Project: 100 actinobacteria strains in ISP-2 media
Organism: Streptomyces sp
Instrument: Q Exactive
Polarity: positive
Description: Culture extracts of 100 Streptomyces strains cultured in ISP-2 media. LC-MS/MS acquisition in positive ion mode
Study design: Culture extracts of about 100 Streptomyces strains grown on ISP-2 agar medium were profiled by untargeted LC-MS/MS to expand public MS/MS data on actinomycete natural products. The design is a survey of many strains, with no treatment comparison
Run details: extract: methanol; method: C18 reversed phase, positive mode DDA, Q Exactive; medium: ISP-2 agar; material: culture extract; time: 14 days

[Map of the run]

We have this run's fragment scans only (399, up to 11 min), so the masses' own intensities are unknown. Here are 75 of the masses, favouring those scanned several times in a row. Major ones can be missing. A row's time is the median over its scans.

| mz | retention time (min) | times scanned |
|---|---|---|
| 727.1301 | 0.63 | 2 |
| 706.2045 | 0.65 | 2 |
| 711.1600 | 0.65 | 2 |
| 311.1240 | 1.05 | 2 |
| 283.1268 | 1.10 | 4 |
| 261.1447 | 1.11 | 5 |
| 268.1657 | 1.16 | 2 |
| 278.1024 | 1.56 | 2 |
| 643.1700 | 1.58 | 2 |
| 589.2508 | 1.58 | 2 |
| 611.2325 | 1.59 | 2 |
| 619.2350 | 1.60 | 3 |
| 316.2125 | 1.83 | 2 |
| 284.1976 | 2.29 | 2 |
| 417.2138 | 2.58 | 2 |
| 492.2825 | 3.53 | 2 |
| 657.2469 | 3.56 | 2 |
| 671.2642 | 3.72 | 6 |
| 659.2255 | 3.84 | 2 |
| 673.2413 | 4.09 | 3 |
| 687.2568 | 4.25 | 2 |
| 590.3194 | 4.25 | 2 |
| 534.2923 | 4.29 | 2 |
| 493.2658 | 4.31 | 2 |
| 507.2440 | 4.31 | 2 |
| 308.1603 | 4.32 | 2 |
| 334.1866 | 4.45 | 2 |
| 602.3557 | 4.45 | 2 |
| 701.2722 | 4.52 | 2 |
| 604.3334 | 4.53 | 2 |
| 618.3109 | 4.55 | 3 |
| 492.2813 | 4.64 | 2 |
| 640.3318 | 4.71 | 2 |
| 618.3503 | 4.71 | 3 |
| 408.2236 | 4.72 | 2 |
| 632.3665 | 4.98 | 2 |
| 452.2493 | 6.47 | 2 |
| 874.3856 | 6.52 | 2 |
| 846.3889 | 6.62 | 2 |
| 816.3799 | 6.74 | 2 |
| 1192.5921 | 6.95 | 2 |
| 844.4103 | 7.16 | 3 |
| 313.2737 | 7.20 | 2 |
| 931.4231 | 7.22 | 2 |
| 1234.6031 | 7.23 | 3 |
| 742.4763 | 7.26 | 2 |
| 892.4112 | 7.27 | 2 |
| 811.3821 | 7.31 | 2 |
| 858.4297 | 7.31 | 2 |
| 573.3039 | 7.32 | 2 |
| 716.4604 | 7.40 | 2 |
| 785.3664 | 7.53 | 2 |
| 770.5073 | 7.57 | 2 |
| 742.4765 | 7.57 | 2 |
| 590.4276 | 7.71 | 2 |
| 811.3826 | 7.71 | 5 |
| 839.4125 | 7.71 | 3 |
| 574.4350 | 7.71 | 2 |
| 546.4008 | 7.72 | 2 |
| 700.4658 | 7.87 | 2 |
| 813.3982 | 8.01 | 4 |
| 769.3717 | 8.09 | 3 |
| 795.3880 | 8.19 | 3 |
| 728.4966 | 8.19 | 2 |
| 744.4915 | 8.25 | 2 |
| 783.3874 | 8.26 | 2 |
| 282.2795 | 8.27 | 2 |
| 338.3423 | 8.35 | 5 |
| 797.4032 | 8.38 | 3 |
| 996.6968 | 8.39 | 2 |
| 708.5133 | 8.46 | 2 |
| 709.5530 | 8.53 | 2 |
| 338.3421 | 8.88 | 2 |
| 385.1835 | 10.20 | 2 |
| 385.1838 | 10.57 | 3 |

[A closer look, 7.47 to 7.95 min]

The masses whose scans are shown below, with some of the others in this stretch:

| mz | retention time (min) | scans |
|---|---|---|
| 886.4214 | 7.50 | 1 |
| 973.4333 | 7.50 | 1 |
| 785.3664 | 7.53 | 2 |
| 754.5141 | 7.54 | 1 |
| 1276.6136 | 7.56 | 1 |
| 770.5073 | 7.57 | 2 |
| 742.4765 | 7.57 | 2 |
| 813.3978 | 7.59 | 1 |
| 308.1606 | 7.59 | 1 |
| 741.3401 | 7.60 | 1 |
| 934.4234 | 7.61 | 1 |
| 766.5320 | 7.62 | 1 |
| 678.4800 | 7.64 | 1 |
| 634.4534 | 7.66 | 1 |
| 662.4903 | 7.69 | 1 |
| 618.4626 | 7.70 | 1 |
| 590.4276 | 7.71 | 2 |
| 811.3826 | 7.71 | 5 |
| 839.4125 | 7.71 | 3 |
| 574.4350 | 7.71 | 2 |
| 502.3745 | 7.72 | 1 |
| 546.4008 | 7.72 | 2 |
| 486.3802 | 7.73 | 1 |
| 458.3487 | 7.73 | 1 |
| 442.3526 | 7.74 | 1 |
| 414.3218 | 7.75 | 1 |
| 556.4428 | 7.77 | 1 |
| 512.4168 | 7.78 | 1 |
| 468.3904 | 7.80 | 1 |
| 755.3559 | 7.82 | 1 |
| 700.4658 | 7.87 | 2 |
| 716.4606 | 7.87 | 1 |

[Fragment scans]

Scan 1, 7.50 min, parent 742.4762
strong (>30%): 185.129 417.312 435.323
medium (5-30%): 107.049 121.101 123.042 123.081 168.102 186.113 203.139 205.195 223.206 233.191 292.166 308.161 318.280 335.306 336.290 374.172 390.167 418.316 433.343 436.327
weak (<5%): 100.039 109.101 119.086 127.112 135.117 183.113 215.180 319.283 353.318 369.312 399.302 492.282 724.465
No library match. No formula scored well. Fragments with one fitting formula: 123.081 C8H11O+, 121.101 C9H13+, 107.049 C7H7O+.

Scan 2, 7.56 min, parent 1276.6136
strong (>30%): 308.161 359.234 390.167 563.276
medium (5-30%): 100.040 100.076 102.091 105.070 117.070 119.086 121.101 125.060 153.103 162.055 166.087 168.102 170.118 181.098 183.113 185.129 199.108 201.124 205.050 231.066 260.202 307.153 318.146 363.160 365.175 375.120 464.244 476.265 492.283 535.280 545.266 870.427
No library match. No formula scored well. Fragments with one fitting formula: 170.118 C9H16NO2+, 153.103 C8H13N2O+, 125.060 C7H9O2+, 121.101 C9H13+, 119.086 C9H11+, 117.070 C9H9+, 105.070 C8H9+, 102.091 C5H12NO+, 100.076 C5H10NO+, 100.040 C4H6NO2+.

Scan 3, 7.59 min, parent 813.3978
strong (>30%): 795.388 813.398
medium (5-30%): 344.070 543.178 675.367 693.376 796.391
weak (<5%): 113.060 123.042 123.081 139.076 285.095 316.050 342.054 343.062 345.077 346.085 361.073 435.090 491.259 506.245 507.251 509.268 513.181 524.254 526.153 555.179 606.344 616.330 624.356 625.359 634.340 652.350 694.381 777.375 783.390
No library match. No formula scored well. Neutral losses: H2O to 795.388. Fragments with one fitting formula: 123.081 C8H11O+.

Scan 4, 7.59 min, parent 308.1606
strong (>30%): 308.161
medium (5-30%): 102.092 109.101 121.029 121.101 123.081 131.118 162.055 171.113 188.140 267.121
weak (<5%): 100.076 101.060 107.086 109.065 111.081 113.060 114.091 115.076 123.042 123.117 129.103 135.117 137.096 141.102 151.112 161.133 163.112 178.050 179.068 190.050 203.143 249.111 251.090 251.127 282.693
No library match. Tentative formulas, best first: C15H22N3O4+, score 0.67. Top candidate: [M+H]+ of C15H21N3O4. Assuming C15H22N3O4+: fragments: 251.127 C14H19O4+, 203.143 C14H19O+, 190.050 C10H8NO3+, 188.140 C8H18N3O2+, 178.050 C9H8NO3+, 171.113 C8H15N2O2+, 163.112 C11H15O+, 162.055 C9H8NO2+, 161.133 C12H17+, 151.112 C10H15O+, 141.102 C7H13N2O+, 137.096 C9H13O+, 135.117 C10H15+, 131.118 C6H15N2O+, 129.103 C6H13N2O+, 123.117 C9H15+, 123.081 C8H11O+, 121.101 C9H13+, 121.029 C7H5O2+, 115.076 C6H11O2+, 114.091 C6H12NO+, 113.060 C6H9O2+, 111.081 C7H11O+, 109.101 C8H13+, 109.065 C7H9O+, 107.086 C8H11+, 102.092 C5H12NO+, 101.060 C5H9O2+, 100.076 C5H10NO+.

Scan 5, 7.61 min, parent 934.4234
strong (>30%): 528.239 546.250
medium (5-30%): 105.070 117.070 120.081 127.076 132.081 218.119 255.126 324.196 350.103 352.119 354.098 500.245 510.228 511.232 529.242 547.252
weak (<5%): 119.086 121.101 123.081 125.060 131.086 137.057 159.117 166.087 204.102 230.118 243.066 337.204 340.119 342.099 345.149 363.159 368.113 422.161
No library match. No formula scored well. Fragments with one fitting formula: 132.081 C9H10N+, 127.076 C7H11O2+, 120.081 C8H10N+, 117.070 C9H9+, 105.070 C8H9+.

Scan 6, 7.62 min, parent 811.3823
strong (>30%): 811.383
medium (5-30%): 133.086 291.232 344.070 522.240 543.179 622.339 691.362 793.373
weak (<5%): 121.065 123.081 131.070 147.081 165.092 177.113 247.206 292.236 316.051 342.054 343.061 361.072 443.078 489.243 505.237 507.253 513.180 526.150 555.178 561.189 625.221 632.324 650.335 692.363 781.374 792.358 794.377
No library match. No formula scored well. Neutral losses: H2O to 793.373, CH2O to 781.374. Fragments with one fitting formula: 133.086 C6H13O3+, 131.070 C6H11O3+, 123.081 C8H11O+, 121.065 C8H9O+. Possible markers: 133.086 (polyethylene glycol unit).

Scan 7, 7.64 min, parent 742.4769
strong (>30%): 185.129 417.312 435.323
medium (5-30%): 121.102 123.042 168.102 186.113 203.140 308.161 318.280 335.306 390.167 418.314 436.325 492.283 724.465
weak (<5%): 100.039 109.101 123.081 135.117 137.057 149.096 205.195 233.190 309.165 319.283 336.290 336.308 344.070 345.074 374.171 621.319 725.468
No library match. Tentative formulas, best first: C45H64N3O6+, score 0.23. Neutral losses: H2O to 724.465. Fragments with one fitting formula: 121.102 C9H13+.

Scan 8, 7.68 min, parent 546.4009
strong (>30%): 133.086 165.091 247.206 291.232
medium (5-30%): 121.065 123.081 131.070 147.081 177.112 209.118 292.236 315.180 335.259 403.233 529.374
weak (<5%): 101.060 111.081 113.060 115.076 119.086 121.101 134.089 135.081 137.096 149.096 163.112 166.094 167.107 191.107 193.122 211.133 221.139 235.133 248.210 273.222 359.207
[M+NH4]+ of C29H52O8; a weak lead is CCCCCCCCCc1ccc(OCCOCCOCCOCCOCCOCCOCCO)cc1 or something close to it.
Ranked candidates for C29H52O8 [M+NH4]+:
  CCCCCCCCCc1ccc(OCCOCCOCCOCCOCCOCCOCCO)cc1 21%
  CCCCCCC(C)(C)c1ccc(OCCOCCOCCOCCOCCOCCOCCO)cc1 17%
  not listed 62%
Annotated peaks:
  529.374: C29H53O8+ (loss of NH3)
  403.233: C20H35O8+
  359.207: C18H31O7+
  315.180: C16H27O6+
  291.232: C19H31O2+
  273.222: C19H29O+
  247.206: C17H27O+
  211.133: C12H19O3+
  209.118: C12H17O3+
  193.122: C12H17O2+
  191.107: C12H15O2+
  165.091: C10H13O2+
  147.081: C10H11O+
  131.070: C6H11O3+
  123.081: C8H11O+
  121.065: C8H9O+
  119.086: C9H11+

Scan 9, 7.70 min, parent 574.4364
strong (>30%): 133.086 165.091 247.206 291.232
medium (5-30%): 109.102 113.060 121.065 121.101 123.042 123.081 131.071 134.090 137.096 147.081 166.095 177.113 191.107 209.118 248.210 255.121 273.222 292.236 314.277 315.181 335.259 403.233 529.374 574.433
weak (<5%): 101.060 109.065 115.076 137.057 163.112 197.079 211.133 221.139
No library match. No formula scored well. Fragments with one fitting formula: 137.096 C9H13O+, 133.086 C6H13O3+, 131.071 C6H11O3+, 123.081 C8H11O+, 121.101 C9H13+, 121.065 C8H9O+, 113.060 C6H9O2+, 109.102 C8H13+. Possible markers: 133.086 (polyethylene glycol unit).

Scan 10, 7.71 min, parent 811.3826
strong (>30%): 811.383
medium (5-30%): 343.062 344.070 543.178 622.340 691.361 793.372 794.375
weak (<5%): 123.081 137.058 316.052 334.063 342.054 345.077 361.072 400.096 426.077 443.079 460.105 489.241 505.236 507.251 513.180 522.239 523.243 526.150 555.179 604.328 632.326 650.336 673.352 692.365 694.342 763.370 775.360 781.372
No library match. No formula scored well. Neutral losses: H2O to 793.372. Fragments with one fitting formula: 123.081 C8H11O+.

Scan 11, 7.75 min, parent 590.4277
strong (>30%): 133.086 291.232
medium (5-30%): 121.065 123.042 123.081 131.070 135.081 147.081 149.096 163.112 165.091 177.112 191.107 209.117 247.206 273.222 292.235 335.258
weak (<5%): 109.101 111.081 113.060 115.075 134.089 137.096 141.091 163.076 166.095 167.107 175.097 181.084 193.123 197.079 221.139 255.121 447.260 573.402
[M+NH4]+ of C31H56O9; a weak lead is CCCCCCCCCc1ccc(OCCOCCOCCOCCOCCOCCOCCOCCO)cc1 or something close to it.
Ranked candidates for C31H56O9 [M+NH4]+:
  CCCCCCCCCc1ccc(OCCOCCOCCOCCOCCOCCOCCOCCO)cc1 32%
  CCCCCCC(C)(C)c1ccc(OCCOCCOCCOCCOCCOCCOCCOCCO)cc1 6%
  CCC(C)CCC(CC)c1ccc(OCCOCCOCCOCCOCCOCCOCCOCCO)cc1 4%
  CCCCC(CCCC)c1ccc(OCCOCCOCCOCCOCCOCCOCCOCCO)cc1 4%
  CCCCCC(C)(CC)c1ccc(OCCOCCOCCOCCOCCOCCOCCOCCO)cc1 3%
  not listed 51%
Annotated peaks:
  573.402: C31H57O9+ (loss of NH3)
  291.232: C19H31O2+
  273.222: C19H29O+
  247.206: C17H27O+
  209.117: C12H17O3+
  191.107: C12H15O2+
  165.091: C10H13O2+
  163.112: C11H15O+
  149.096: C10H13O+
  147.081: C10H11O+
  135.081: C9H11O+
  131.070: C6H11O3+
  123.081: C8H11O+
  121.065: C8H9O+
  113.060: C6H9O2+
  111.081: C7H11O+
  109.101: C8H13+

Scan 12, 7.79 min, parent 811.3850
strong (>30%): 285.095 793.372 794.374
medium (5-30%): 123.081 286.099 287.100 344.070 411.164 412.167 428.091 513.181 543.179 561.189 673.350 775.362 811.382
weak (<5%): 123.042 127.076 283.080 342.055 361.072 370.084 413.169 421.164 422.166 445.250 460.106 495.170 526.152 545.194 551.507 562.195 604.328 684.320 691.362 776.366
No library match. No formula scored well. Neutral losses: H2O to 793.372, 2 H2O to 775.362. Fragments with one fitting formula: 123.081 C8H11O+.

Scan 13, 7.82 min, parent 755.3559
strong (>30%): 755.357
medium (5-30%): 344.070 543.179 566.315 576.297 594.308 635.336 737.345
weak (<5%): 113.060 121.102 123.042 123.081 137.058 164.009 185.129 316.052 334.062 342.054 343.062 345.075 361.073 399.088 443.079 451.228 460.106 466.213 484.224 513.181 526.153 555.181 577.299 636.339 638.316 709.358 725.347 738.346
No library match. No formula scored well. Neutral losses: H2O to 737.345, CH2O to 725.347. Fragments with one fitting formula: 123.081 C8H11O+, 121.102 C9H13+, 113.060 C6H9O2+.

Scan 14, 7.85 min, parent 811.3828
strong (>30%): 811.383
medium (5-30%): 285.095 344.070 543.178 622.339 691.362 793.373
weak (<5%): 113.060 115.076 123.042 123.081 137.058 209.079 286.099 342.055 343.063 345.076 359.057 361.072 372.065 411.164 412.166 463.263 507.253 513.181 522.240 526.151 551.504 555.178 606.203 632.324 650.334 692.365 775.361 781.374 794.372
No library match. No formula scored well. Neutral losses: H2O to 793.373, CH2O to 781.374, 2 H2O to 775.361. Fragments with one fitting formula: 123.081 C8H11O+, 115.076 C6H11O2+.

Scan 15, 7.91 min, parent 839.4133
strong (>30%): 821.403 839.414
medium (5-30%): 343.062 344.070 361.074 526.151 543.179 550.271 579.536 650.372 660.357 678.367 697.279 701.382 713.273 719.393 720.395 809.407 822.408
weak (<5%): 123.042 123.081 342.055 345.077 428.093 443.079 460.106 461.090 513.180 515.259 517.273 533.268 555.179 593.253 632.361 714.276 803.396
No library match. No formula scored well. Neutral losses: H2O to 821.403. Fragments with one fitting formula: 123.081 C8H11O+.

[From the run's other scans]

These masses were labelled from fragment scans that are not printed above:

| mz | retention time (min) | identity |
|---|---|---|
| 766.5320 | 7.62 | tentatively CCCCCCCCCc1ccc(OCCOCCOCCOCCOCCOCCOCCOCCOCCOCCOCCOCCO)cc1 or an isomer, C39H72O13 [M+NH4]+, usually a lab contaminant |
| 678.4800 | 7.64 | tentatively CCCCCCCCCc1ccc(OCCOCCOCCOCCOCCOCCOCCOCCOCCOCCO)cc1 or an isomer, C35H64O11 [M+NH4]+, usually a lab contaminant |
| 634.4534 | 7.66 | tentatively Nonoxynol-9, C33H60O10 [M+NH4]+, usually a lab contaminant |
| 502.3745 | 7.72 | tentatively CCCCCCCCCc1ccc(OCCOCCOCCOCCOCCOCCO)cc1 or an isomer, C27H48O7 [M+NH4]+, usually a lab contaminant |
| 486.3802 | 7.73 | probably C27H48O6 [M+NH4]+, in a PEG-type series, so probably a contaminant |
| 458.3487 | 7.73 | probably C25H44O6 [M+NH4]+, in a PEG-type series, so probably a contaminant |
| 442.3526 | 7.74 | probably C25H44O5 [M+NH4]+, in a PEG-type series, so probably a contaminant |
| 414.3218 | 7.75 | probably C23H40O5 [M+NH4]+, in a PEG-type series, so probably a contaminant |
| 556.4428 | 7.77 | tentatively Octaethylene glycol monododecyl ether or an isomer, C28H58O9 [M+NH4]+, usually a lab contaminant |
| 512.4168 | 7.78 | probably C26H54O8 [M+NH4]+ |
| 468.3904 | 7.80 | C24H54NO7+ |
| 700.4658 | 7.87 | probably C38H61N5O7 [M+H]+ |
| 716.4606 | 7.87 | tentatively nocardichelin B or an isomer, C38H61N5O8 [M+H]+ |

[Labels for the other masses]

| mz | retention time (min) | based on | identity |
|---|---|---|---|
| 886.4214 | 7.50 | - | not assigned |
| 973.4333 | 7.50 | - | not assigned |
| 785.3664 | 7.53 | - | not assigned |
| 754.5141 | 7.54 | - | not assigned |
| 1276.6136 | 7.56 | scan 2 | not assigned |
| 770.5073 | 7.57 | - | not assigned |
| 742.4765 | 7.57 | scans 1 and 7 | not assigned |
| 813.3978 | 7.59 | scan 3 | not assigned |
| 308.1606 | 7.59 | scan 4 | not assigned |
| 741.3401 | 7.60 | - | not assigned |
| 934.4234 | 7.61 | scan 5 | not assigned |
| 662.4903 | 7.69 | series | likely an ethoxylated polymer, in a series with steps of C2H4O |
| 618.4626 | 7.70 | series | likely an ethoxylated polymer, in a series with steps of C2H4O |
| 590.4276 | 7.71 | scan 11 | tentatively CCCCCCCCCc1ccc(OCCOCCOCCOCCOCCOCCOCCOCCO)cc1 or an isomer, C31H56O9 [M+NH4]+, usually a lab contaminant |
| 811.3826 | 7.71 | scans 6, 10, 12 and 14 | not assigned |
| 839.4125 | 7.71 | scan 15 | not assigned |
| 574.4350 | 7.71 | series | likely an ethoxylated polymer, in a series with steps of C2H4O |
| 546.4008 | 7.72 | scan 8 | tentatively CCCCCCCCCc1ccc(OCCOCCOCCOCCOCCOCCOCCO)cc1 or an isomer, C29H52O8 [M+NH4]+, usually a lab contaminant |
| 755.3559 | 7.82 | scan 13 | not assigned |